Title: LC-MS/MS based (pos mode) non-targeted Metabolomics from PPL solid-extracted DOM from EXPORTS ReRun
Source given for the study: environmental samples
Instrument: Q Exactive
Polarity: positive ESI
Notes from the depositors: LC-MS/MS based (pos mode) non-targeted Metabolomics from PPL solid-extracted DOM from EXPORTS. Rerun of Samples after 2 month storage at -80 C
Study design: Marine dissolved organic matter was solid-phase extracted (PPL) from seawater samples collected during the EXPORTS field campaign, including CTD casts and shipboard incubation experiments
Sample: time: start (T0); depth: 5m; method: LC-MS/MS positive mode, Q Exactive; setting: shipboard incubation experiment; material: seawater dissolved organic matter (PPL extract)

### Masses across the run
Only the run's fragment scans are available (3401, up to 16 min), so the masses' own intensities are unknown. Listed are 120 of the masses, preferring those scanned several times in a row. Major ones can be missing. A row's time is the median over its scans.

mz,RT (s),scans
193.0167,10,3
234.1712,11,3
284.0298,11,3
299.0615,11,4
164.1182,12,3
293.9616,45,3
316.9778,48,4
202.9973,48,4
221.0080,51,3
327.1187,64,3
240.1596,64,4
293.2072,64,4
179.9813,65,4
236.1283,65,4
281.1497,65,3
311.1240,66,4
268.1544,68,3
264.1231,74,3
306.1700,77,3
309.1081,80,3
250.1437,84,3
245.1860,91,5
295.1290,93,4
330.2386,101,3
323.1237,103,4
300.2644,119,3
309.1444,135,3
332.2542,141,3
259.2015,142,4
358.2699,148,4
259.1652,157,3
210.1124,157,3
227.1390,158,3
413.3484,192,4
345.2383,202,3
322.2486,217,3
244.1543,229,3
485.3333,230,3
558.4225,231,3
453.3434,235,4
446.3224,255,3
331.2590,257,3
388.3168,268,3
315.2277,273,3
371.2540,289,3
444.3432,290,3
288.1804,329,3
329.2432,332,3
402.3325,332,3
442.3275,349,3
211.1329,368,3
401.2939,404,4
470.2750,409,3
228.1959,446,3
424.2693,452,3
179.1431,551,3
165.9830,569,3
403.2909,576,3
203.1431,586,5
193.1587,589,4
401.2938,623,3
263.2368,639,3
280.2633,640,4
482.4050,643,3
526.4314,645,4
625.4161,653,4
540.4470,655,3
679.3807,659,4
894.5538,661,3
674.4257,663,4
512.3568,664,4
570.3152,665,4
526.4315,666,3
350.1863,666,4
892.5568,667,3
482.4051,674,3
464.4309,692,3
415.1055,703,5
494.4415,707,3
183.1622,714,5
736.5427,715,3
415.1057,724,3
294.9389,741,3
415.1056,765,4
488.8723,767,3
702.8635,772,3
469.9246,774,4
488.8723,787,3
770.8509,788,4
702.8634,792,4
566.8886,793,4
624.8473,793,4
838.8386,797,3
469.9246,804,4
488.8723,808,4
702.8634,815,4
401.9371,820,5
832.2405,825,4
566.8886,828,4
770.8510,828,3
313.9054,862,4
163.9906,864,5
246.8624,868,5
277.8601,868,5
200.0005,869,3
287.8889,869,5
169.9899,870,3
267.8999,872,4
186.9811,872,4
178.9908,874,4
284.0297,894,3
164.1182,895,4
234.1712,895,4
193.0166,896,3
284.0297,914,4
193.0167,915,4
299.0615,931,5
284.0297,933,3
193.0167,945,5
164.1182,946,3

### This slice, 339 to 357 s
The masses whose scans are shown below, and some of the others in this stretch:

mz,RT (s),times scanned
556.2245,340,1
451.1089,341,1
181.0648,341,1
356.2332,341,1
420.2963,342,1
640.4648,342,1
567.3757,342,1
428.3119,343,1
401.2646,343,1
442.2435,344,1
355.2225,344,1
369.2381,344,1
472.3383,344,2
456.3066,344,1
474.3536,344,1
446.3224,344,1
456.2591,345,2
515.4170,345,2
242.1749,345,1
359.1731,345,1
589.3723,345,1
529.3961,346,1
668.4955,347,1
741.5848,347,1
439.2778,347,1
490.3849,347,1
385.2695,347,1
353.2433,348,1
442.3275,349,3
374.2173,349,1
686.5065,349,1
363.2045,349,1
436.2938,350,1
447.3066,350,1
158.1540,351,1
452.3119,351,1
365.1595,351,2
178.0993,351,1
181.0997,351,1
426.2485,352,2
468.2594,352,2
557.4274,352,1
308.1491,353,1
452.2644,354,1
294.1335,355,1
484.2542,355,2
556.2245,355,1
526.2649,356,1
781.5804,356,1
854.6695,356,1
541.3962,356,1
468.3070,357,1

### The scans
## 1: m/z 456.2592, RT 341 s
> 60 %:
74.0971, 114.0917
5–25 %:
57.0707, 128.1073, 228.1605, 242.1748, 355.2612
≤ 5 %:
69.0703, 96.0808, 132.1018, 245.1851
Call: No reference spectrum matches. No formula scored well. Low-mass fragments fit 128.1073 C7H14NO+, 114.0917 C6H12NO+, 74.0971 C4H12N+.

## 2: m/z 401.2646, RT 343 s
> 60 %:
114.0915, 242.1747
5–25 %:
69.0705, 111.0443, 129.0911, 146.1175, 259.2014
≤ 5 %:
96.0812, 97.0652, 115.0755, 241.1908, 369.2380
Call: [M+H]+ of C20H36N2O6; a weak lead is COC(=O)CCCCCNC(=O)CCCCC(=O)NCCCCCC(=O)OC or something close to it. Confidence 0.52. Likely class: Fatty Acyls.
Annotated peaks: 69.0705 C5H9+; 96.0812 C6H10N+; 111.0443 C6H7O2+; 114.0915 C6H12NO+; 129.0911 C7H13O2+; 146.1175 C7H16NO2+; 242.1747 C13H24NO3+; 259.2014 C13H27N2O3+

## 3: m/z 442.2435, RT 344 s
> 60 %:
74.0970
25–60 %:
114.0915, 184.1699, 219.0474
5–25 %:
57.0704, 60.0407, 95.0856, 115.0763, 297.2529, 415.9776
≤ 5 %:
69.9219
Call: Ion formula probably C22H36NO8+. This scan alone may not settle the call. Confidence 0.75.
Annotated peaks: 57.0704 C4H9+; 95.0856 C7H11+; 115.0763 C6H11O2+; 184.1699 C11H22NO+

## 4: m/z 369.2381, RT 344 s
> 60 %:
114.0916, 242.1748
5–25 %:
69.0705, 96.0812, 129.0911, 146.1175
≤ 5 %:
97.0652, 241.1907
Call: Ion formula probably C19H33N2O5+. Confidence 0.80.
Annotated peaks: 69.0705 C5H9+; 96.0812 C6H10N+; 114.0916 C6H12NO+; 129.0911 C7H13O2+; 146.1175 C7H16NO2+; 242.1748 C13H24NO3+

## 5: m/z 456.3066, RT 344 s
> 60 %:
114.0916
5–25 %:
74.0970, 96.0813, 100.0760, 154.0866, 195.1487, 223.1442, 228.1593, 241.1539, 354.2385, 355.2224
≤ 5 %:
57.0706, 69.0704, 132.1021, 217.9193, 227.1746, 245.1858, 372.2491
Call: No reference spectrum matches. Candidate ion formulas, none certain: C23H42N3O6+, score 0.89. The first would be C23H41N3O6 as [M+H]+. If C23H42N3O6+: fragment formulas: 372.2491 C18H34N3O5+, 354.2385 C18H32N3O4+, 228.1593 C12H22NO3+, 223.1442 C12H19N2O2+, 154.0866 C8H12NO2+, 114.0916 C6H12NO+, 100.0760 C5H10NO+, 96.0813 C6H10N+, 74.0970 C4H12N+.

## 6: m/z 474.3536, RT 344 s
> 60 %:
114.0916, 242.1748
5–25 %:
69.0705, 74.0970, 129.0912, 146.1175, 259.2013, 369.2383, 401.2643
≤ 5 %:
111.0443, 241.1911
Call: Ion C24H48N3O6+, likely [M+NH4]+ of C24H44N2O6; structure open. Confidence 0.70.
Annotated peaks: 69.0705 C5H9+; 74.0970 C4H12N+; 111.0443 C6H7O2+; 114.0916 C6H12NO+; 129.0912 C7H13O2+; 146.1175 C7H16NO2+; 241.1911 C13H25N2O2+; 242.1748 C13H24NO3+

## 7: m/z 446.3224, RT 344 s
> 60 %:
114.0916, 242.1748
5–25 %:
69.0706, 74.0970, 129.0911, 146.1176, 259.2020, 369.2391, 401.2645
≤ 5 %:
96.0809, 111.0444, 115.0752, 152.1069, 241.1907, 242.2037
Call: Ion formula probably C22H44N3O6+. Confidence 0.69.
Annotated peaks: 69.0706 C5H9+; 74.0970 C4H12N+; 96.0809 C6H10N+; 114.0916 C6H12NO+; 129.0911 C7H13O2+; 146.1176 C7H16NO2+; 241.1907 C13H25N2O2+; 242.1748 C13H24NO3+; 259.2020 C13H27N2O3+; 369.2391 C19H33N2O5+; 401.2645 C20H37N2O6+ loss of C2H7N

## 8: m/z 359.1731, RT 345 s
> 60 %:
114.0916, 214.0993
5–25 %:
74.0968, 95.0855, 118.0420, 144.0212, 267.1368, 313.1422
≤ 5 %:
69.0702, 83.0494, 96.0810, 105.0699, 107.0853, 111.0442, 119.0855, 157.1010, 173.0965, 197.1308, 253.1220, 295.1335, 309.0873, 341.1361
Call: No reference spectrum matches. No formula scored well. Low-mass fragments fit 114.0916 C6H12NO+, 95.0855 C7H11+, 74.0968 C4H12N+.

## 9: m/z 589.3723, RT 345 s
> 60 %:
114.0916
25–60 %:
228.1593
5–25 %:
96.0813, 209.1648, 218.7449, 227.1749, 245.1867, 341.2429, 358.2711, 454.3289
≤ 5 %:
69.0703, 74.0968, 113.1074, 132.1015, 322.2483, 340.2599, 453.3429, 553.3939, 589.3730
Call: Ion formula probably C29H54ClN4O6+. Confidence 0.55.
Annotated peaks: 74.0968 C4H12N+; 96.0813 C6H10N+; 114.0916 C6H12NO+; 209.1648 C12H21N2O+; 228.1593 C12H22NO3+; 245.1867 C12H25N2O3+; 340.2599 C18H34N3O3+; 358.2711 C18H36N3O4+; 454.3289 C24H44N3O5+; 589.3730 precursor
Chance of each structure for C29H53ClN4O6 [M+H]+: O=C(O)CCCCCNC(=O)CCCCCNC(=O)CCCCCNC(=O)CCCCCNC(=O)CCCCCl (in silico): 0.15; something else: 0.85

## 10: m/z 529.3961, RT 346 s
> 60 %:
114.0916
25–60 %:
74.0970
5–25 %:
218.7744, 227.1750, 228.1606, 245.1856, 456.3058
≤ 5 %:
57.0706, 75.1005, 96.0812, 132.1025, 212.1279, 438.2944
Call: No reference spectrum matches. No formula scored well. Low-mass fragments fit 114.0916 C6H12NO+, 74.0970 C4H12N+.

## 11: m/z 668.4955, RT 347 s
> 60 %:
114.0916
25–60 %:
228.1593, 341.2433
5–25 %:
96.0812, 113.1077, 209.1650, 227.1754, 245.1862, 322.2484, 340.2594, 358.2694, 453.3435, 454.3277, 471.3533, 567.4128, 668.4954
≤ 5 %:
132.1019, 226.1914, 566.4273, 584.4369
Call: Ion C35H66N5O7+, likely [M+H]+ of C35H65N5O7; structure open. Confidence 0.74.
Annotated peaks: 96.0812 C6H10N+; 113.1077 C6H13N2+; 114.0916 C6H12NO+; 209.1650 C12H21N2O+; 227.1754 C12H23N2O2+; 228.1593 C12H22NO3+; 245.1862 C12H25N2O3+; 340.2594 C18H34N3O3+; 453.3435 C24H45N4O4+; 454.3277 C24H44N3O5+; 566.4273 C30H56N5O5+; 567.4128 C30H55N4O6+; 668.4954 precursor
Chance of each structure for C35H65N5O7 [M+H]+: CCCCC(=O)NCCCCCC(=O)NCCCCCC(=O)NCCCCCC(=O)NCCCCCC(=O)NCCCCCC(=O)O (in silico): 0.07; CC(C)CC(=O)NCCCCCC(=O)NCCCCCC(=O)NCCCCCC(=O)NCCCCCC(=O)NCCCCCC(=O)O (in silico): 0.03; something else: 0.90

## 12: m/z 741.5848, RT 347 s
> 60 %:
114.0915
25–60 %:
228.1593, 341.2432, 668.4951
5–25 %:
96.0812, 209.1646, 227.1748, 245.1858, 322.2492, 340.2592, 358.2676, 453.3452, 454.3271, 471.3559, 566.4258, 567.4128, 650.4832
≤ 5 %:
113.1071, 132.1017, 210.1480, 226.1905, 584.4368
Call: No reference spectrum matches. No formula scored well. Low-mass fragments fit 114.0915 C6H12NO+, 96.0812 C6H10N+.

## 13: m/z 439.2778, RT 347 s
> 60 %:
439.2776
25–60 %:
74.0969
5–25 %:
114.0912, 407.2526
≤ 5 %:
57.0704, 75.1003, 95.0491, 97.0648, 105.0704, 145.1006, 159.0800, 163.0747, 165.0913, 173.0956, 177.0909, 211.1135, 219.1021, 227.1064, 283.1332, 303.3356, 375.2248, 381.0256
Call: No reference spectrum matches. No formula scored well. Precursor loses CH4O to 407.2526. Low-mass fragments fit 114.0912 C6H12NO+, 105.0704 C8H9+, 97.0648 C6H9O+, 95.0491 C6H7O+, 74.0969 C4H12N+, 57.0704 C4H9+.

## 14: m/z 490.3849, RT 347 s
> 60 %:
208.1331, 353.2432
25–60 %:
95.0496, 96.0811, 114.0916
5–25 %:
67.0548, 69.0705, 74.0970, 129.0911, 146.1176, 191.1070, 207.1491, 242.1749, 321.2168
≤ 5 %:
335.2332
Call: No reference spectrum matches. No formula scored well. Low-mass fragments fit 146.1176 C7H16NO2+, 129.0911 C7H13O2+, 114.0916 C6H12NO+, 96.0811 C6H10N+, 95.0496 C6H7O+, 74.0970 C4H12N+, 69.0705 C5H9+, 67.0548 C5H7+.

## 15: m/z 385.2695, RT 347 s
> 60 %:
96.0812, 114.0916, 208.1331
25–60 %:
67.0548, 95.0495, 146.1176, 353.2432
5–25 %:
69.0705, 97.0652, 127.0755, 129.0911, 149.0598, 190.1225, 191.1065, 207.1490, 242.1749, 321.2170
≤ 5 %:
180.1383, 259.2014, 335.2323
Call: Ion C20H37N2O5+, likely [M+H]+ of C20H36N2O5; structure open. Confidence 0.89. Likely class: Fatty Acyls.
Annotated peaks: 67.0548 C5H7+; 69.0705 C5H9+; 95.0495 C6H7O+; 96.0812 C6H10N+; 97.0652 C6H9O+; 114.0916 C6H12NO+; 127.0755 C7H11O2+; 129.0911 C7H13O2+; 146.1176 C7H16NO2+; 149.0598 C9H9O2+; 190.1225 C12H16NO+; 191.1065 C12H15O2+; 207.1490 C12H19N2O+; 208.1331 C12H18NO2+; 242.1749 C13H24NO3+

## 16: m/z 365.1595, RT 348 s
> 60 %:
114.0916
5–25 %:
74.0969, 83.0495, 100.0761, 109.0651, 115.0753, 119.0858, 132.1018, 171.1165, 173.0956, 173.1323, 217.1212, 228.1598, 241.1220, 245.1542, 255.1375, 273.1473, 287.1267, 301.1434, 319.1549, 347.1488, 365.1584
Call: Ion C19H25O7+, likely [M+H]+ of C19H24O7; structure open. Much of the strong signal is not assigned to this ion.

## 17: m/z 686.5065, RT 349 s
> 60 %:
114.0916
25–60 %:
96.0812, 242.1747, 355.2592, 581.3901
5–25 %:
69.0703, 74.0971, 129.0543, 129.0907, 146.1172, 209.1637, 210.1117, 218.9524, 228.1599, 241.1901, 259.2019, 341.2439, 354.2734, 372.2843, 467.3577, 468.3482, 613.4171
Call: Ion C35H68N5O8+, likely [M+NH4]+ of C35H64N4O8; structure open. Confidence 0.74.
Annotated peaks: 69.0703 C5H9+; 74.0971 C4H12N+; 96.0812 C6H10N+; 114.0916 C6H12NO+; 129.0543 C6H9O3+; 129.0907 C7H13O2+; 146.1172 C7H16NO2+; 210.1117 C9H14N4O2+•; 228.1599 C12H22NO3+; 259.2019 C13H27N2O3+; 341.2439 C18H33N2O4+; 355.2592 C19H35N2O4+; 613.4171 C31H57N4O8+ loss of C4H11N

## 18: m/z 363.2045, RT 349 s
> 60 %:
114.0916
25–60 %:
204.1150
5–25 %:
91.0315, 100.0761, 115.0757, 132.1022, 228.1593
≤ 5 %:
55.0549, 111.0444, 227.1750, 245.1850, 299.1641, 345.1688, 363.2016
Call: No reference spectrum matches. No formula scored well. Low-mass fragments fit 132.1022 C6H14NO2+, 115.0757 C6H11O2+, 114.0916 C6H12NO+, 100.0761 C5H10NO+.

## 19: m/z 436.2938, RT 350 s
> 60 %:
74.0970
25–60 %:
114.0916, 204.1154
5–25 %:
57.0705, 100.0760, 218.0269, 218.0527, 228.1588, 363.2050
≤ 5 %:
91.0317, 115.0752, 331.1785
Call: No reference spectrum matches. No formula scored well. Low-mass fragments fit 114.0916 C6H12NO+, 100.0760 C5H10NO+, 74.0970 C4H12N+, 57.0705 C4H9+.

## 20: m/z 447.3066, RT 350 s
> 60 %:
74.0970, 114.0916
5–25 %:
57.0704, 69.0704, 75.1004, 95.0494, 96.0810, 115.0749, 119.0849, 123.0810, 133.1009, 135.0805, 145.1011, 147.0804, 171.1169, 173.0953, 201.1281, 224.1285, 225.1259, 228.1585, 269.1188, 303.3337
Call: Ion C22H43N2O7+, likely [M+NH4]+ of C22H39NO7; structure open. Confidence 0.77.
Annotated peaks: 57.0704 C4H9+; 69.0704 C5H9+; 74.0970 C4H12N+; 95.0494 C6H7O+; 96.0810 C6H10N+; 114.0916 C6H12NO+; 115.0749 C6H11O2+; 119.0849 C9H11+; 123.0810 C8H11O+; 133.1009 C10H13+; 135.0805 C9H11O+; 145.1011 C11H13+; 147.0804 C10H11O+; 171.1169 C13H15+; 201.1281 C14H17O+; 224.1285 C12H18NO3+

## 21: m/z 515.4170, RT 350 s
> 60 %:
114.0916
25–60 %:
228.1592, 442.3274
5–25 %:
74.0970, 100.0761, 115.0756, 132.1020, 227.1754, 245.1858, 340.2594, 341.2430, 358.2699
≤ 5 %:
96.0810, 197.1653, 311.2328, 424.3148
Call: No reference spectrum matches. Candidate ion formulas, none certain: C27H55N4O5+, score 0.11. Low-mass fragments fit 132.1020 C6H14NO2+, 115.0756 C6H11O2+, 114.0916 C6H12NO+, 100.0761 C5H10NO+, 74.0970 C4H12N+.

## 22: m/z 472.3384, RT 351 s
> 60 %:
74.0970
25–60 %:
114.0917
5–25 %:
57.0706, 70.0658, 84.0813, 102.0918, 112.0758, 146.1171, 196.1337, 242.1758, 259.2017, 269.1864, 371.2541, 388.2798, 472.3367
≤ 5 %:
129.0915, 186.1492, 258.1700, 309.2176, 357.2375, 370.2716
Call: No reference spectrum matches. Candidate ion formulas, none certain: C24H46N3O6+, score 0.34. Low-mass fragments fit 114.0917 C6H12NO+, 112.0758 C6H10NO+, 102.0918 C5H12NO+, 84.0813 C5H10N+, 74.0970 C4H12N+, 70.0658 C4H8N+.

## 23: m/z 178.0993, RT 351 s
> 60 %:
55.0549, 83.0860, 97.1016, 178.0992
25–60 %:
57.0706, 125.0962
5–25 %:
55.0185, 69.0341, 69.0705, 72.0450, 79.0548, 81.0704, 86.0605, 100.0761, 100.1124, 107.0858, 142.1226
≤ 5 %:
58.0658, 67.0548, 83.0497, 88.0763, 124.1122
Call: Ion C8H17ClNO+, likely [M+H]+ of C8H16ClNO; structure open. Confidence 0.89.
Annotated peaks: 55.0185 C3H3O+; 55.0549 C4H7+; 57.0706 C4H9+; 67.0548 C5H7+; 69.0341 C4H5O+; 69.0705 C5H9+; 72.0450 C3H6NO+; 79.0548 C6H7+; 81.0704 C6H9+; 83.0497 C5H7O+; 83.0860 C6H11+ loss of C2H6ClNO; 86.0605 C4H8NO+ loss of C4H9Cl; 97.1016 C7H13+ loss of CH4ClNO; 100.0761 C5H10NO+ loss of C3H7Cl; 100.1124 C6H14N+ loss of C2H3ClO; 142.1226 C8H16NO+ loss of HCl; 178.0992 precursor
Chance of each structure for C8H16ClNO [M+H]+: 8-chlorooctanamide, NC(=O)CCCCCCCCl: 0.34; 3-chlorooctanamide, CCCCCC(Cl)CC(N)=O: 0.06; something else: 0.60

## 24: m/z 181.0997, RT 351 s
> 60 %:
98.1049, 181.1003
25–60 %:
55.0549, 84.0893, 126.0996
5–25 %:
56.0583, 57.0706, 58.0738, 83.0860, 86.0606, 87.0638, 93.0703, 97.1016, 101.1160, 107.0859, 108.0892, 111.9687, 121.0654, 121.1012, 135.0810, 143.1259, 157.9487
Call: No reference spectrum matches. No formula scored well. Low-mass fragments fit 135.0810 C9H11O+, 121.0654 C8H9O+, 107.0859 C8H11+, 93.0703 C7H9+, 86.0606 C4H8NO+, 57.0706 C4H9+.

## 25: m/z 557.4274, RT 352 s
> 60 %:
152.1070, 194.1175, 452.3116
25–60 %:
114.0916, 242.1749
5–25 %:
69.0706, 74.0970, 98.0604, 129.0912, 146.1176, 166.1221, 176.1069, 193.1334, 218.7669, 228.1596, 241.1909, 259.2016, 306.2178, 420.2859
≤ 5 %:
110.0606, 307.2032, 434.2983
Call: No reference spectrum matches. No formula scored well. Low-mass fragments fit 152.1070 C9H14NO+, 146.1176 C7H16NO2+, 129.0912 C7H13O2+, 114.0916 C6H12NO+, 98.0604 C5H8NO+, 74.0970 C4H12N+, 69.0706 C5H9+.

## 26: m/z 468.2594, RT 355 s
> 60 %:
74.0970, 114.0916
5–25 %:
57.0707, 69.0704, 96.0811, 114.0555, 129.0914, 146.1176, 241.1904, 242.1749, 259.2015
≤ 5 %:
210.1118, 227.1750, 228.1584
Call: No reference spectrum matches. No formula scored well. Low-mass fragments fit 146.1176 C7H16NO2+, 129.0914 C7H13O2+, 114.0916 C6H12NO+, 114.0555 C5H8NO2+, 96.0811 C6H10N+, 74.0970 C4H12N+, 69.0704 C5H9+.

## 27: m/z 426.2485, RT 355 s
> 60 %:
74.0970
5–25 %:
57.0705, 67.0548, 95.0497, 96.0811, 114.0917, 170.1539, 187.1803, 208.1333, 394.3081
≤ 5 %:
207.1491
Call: Ion formula probably C22H36NO7+. This scan alone may not settle the call. Confidence 0.81.
Annotated peaks: 57.0705 C4H9+; 67.0548 C5H7+; 74.0970 C4H12N+; 95.0497 C6H7O+; 96.0811 C6H10N+; 114.0917 C6H12NO+; 170.1539 C10H20NO+; 208.1333 C12H18NO2+

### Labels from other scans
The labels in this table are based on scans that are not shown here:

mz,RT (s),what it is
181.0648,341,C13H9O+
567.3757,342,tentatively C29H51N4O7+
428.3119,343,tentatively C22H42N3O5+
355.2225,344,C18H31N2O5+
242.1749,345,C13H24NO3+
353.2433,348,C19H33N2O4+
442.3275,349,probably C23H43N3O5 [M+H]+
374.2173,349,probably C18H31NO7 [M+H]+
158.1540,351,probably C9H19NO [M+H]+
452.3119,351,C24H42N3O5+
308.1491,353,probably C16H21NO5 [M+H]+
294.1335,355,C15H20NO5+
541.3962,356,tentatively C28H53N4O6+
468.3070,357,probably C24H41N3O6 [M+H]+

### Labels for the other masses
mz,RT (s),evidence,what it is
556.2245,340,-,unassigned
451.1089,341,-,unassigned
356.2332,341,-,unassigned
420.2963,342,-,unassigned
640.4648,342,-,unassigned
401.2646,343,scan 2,"tentatively COC(=O)CCCCCNC(=O)CCCCC(=O)NCCCCCC(=O)OC or an isomer, C20H36N2O6 [M+H]+, usually a lab contaminant"
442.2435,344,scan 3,tentatively C22H36NO8+
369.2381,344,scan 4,tentatively C19H33N2O5+
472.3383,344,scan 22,unassigned
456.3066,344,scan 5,unassigned
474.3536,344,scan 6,probably C24H44N2O6 [M+NH4]+
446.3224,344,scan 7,tentatively C22H44N3O6+
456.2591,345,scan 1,unassigned
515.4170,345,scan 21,unassigned
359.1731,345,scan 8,unassigned
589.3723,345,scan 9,tentatively C29H54ClN4O6+
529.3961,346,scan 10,unassigned
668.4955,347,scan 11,probably C35H65N5O7 [M+H]+
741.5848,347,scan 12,unassigned
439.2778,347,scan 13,unassigned
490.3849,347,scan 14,unassigned
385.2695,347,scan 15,probably C20H36N2O5 [M+H]+
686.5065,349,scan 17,probably C35H64N4O8 [M+NH4]+
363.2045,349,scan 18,unassigned
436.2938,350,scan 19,unassigned
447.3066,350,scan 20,probably C22H39NO7 [M+NH4]+
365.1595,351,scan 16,probably C19H24O7 [M+H]+ (the spectrum may be mixed)
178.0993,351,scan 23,probably C8H16ClNO [M+H]+
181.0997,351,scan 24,unassigned
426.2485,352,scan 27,tentatively C22H36NO7+
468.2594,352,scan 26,unassigned
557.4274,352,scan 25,unassigned
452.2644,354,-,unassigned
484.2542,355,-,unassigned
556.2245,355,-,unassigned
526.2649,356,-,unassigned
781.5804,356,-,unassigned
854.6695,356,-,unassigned